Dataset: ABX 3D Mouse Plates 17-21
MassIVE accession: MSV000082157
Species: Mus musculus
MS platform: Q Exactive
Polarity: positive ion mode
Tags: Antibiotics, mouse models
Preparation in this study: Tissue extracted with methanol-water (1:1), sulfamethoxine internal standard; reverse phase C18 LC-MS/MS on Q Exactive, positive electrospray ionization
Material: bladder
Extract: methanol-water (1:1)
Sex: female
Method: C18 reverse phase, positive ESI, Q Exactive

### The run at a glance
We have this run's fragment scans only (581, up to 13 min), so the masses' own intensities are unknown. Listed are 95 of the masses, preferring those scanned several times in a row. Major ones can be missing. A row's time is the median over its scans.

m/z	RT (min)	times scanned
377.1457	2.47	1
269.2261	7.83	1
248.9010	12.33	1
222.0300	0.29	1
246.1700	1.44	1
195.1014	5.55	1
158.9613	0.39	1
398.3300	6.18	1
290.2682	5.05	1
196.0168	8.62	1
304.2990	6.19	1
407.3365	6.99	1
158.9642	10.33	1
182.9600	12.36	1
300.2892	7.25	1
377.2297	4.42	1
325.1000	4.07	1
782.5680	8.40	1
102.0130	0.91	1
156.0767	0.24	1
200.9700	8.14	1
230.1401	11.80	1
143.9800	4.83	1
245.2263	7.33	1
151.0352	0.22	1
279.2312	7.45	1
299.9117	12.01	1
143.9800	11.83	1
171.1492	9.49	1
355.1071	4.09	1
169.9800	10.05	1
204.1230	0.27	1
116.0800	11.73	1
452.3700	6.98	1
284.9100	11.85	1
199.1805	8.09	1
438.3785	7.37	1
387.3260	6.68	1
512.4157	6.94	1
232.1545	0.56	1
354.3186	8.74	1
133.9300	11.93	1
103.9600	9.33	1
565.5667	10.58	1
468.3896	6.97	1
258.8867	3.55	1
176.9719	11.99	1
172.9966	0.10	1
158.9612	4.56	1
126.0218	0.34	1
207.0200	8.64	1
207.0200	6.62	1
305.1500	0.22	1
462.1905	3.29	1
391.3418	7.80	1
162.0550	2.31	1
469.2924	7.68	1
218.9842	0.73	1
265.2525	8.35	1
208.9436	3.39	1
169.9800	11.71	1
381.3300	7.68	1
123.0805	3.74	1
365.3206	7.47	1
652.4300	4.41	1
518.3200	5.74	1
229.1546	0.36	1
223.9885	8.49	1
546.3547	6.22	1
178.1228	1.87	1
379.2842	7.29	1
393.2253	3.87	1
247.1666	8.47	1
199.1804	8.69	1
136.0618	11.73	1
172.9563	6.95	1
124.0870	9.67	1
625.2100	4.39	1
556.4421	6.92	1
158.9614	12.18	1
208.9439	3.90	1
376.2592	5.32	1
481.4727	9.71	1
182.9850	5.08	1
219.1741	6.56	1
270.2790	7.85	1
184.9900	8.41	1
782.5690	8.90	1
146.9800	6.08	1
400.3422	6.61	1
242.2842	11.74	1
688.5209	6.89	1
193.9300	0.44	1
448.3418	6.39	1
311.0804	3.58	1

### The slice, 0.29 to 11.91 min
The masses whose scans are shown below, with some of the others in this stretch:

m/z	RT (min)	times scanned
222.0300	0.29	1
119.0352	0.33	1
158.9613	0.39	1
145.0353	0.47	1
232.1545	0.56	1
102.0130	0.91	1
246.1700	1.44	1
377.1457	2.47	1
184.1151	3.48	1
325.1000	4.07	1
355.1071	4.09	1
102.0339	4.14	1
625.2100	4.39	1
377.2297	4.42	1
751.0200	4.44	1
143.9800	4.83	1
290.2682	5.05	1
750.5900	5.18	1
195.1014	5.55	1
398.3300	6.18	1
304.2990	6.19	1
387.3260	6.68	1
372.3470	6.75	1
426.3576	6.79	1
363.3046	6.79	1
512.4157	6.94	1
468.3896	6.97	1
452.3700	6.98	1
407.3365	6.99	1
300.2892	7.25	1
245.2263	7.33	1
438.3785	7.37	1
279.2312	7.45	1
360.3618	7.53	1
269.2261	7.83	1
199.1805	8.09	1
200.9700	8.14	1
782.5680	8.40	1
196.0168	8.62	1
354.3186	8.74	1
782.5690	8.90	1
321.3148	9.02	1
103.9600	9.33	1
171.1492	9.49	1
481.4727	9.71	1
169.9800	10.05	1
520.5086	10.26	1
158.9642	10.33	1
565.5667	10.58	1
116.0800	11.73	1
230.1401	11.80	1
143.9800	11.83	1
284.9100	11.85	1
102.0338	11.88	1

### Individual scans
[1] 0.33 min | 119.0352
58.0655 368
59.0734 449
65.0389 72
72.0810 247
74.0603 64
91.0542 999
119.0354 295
The ion is C5H3N4+. This ion alone may not settle the call.

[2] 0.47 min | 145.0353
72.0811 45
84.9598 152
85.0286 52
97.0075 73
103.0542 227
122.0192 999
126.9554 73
Unknown.

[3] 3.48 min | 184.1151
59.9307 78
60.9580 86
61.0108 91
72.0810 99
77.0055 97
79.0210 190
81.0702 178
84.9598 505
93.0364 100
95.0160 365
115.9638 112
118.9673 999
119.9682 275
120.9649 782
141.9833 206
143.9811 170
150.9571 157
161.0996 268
Ion formula probably C10H18NS+. This scan alone may not settle the call. Much of the strong signal is not assigned to this ion.

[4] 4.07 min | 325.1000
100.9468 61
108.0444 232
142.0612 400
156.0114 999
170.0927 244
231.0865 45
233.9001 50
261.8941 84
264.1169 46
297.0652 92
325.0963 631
Unknown.

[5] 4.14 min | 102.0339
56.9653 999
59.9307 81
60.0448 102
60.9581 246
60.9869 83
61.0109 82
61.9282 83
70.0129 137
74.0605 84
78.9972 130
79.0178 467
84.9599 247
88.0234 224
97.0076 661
Not annotated.

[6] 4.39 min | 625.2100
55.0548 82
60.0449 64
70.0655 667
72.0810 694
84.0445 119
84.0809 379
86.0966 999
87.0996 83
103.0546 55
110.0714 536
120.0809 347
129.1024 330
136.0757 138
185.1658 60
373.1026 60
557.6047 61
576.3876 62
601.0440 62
Unknown.

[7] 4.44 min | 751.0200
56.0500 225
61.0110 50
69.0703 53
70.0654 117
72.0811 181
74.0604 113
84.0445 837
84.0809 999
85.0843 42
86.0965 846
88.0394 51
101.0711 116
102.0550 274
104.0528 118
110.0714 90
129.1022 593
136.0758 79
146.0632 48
No confident match or formula.

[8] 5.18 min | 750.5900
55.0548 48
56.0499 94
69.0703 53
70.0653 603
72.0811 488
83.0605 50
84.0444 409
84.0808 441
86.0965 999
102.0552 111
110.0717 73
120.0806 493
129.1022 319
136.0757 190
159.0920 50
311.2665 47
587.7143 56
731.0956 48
Unassigned.

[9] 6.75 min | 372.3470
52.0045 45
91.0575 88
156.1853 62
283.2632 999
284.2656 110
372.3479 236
The ion is C22H46NO3+. Confidence 0.99.
Peaks: m/z 283.2632 C18H35O2+ (C4H11NO lost); m/z 372.3479 C22H46NO3+ (precursor)

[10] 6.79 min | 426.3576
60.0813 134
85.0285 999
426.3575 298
Level 3: CAR 18:1 | C25H47NO4 | [M+H]+.
Peaks: m/z 60.0813 C3H10N+; m/z 85.0285 C4H5O2+; m/z 426.3575 C25H48NO4+ (precursor)

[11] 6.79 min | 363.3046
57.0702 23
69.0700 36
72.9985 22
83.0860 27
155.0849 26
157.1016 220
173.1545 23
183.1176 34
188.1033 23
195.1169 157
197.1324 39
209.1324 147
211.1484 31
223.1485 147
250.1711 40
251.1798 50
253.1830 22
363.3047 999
The ion is C27H39+. Confidence 0.98.
Peaks: m/z 57.0702 C4H9+; m/z 69.0700 C5H9+; m/z 83.0860 C6H11+; m/z 155.0849 C12H11+; m/z 157.1016 C12H13+; m/z 183.1176 C14H15+; m/z 195.1169 C15H15+; m/z 197.1324 C15H17+; m/z 209.1324 C16H17+; m/z 211.1484 C16H19+; m/z 223.1485 C17H19+; m/z 250.1711 C19H22+•; m/z 251.1798 C19H23+; m/z 363.3047 C27H39+ (precursor)

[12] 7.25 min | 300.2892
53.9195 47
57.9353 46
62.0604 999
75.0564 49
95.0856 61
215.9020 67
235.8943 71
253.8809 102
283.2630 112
N-acylethanolamine; NAE 16:0; C18H37NO2; [M+H]+. Branching and the place of the chain on the backbone are not determined.
Peaks: m/z 62.0604 C2H8NO+; m/z 95.0856 C7H11+; m/z 283.2630 C18H35O2+ (NH3 lost)

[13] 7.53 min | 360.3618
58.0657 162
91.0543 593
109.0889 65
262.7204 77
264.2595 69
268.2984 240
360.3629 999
Cetalkonium, CCCCCCCCCCCCCCCC[N+](C)(C)Cc1ccccc1 or a close isomer (C25H46N, [M]+). Confidence 0.96.
Peaks: m/z 58.0657 C3H8N+; m/z 91.0543 C7H7+; m/z 360.3629 C25H46N+ (precursor)

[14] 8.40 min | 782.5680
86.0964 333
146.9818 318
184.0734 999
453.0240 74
The ion is C42H82NNaO8P+. Confidence 0.95.
Peaks: m/z 86.0964 C5H12N+; m/z 146.9818 C2H5NaO4P+

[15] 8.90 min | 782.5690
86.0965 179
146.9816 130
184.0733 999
The ion is C42H82NNaO8P+. Confidence 0.95.
Peaks: m/z 86.0965 C5H12N+; m/z 146.9816 C2H5NaO4P+

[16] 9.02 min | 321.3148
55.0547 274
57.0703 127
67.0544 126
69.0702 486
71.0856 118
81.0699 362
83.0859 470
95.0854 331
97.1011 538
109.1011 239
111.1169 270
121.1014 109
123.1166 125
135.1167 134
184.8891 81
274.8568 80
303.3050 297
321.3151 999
The ion is C22H41O+. Confidence 1.00.
Peaks: m/z 55.0547 C4H7+; m/z 57.0703 C4H9+; m/z 67.0544 C5H7+; m/z 69.0702 C5H9+; m/z 71.0856 C5H11+; m/z 81.0699 C6H9+; m/z 83.0859 C6H11+; m/z 95.0854 C7H11+; m/z 97.1011 C7H13+; m/z 109.1011 C8H13+; m/z 111.1169 C8H15+; m/z 121.1014 C9H13+; m/z 123.1166 C9H15+; m/z 135.1167 C10H15+; m/z 303.3050 C22H39+ (H2O lost); m/z 321.3151 C22H41O+ (precursor)

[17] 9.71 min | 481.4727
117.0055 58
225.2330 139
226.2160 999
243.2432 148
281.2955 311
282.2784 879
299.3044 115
C30H61N2O2+; most likely C30H60N2O2 as [M+H]+. No structure assigned. Confidence 0.96.
Ranked candidates for C30H60N2O2 [M+H]+: CCCCCCCCCCCCCCCC(=O)NCCNC(=O)CCCCCCCCCCC (in silico) 18%; not listed 82%
Peaks: m/z 225.2330 C14H29N2+; m/z 226.2160 C14H28NO+; m/z 243.2432 C14H31N2O+; m/z 281.2955 C18H37N2+; m/z 282.2784 C18H36NO+

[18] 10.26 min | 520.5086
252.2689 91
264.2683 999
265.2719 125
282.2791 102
Lipid: Cer 18:1;O2/16:0 (C34H67NO3, [M+H-H2O]+). Double-bond positions are not determined.
Peaks: m/z 252.2689 C17H34N+; m/z 264.2683 C18H34N+; m/z 282.2791 C18H36NO+

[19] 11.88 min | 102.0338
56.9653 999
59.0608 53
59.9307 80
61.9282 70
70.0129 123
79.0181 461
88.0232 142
Unknown.

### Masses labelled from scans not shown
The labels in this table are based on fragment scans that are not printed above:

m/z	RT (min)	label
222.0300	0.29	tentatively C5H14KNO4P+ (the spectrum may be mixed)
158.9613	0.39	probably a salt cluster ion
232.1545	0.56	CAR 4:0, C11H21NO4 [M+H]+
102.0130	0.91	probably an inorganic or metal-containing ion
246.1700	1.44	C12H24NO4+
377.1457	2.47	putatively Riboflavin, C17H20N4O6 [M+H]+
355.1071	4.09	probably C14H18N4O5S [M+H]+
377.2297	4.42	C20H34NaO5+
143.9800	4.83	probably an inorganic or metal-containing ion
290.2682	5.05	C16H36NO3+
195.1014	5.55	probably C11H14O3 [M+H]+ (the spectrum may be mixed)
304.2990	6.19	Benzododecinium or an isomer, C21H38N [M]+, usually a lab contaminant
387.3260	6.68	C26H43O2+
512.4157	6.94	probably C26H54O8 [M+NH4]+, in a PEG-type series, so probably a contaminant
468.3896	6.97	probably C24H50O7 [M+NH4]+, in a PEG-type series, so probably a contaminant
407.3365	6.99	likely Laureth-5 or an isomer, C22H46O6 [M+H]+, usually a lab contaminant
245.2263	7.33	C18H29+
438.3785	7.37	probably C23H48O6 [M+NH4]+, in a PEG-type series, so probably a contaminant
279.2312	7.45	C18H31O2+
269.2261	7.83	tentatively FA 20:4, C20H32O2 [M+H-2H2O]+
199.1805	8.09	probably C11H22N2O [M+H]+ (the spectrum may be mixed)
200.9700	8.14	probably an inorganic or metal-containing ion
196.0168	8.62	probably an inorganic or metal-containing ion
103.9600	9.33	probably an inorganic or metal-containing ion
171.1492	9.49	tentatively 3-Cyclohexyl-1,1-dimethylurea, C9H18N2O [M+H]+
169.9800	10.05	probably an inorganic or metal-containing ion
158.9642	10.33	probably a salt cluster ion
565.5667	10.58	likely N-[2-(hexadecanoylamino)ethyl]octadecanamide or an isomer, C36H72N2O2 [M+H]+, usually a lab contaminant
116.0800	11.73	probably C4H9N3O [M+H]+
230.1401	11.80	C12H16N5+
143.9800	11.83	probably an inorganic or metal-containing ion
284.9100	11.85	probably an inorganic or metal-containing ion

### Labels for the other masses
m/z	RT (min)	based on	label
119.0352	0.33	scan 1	probably C5H3N4+
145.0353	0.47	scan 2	unknown
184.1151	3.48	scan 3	tentatively C10H18NS+ (the spectrum may be mixed)
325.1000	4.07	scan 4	unknown
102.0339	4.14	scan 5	unknown
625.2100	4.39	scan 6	unknown
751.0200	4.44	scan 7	unknown
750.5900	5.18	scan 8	unknown
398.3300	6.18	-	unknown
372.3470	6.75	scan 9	C22H46NO3+
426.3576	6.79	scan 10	CAR 18:1, C25H47NO4 [M+H]+
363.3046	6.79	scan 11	C27H39+
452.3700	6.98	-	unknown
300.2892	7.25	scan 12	NAE 16:0, C18H37NO2 [M+H]+
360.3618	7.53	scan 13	Cetalkonium or an isomer, C25H46N [M]+, usually a lab contaminant
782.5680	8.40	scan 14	C42H82NNaO8P+
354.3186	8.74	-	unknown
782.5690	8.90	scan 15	C42H82NNaO8P+
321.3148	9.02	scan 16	C22H41O+
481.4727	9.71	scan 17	probably C30H60N2O2 [M+H]+
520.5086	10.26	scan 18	Cer 18:1;O2/16:0, C34H67NO3 [M+H-H2O]+
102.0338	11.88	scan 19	unknown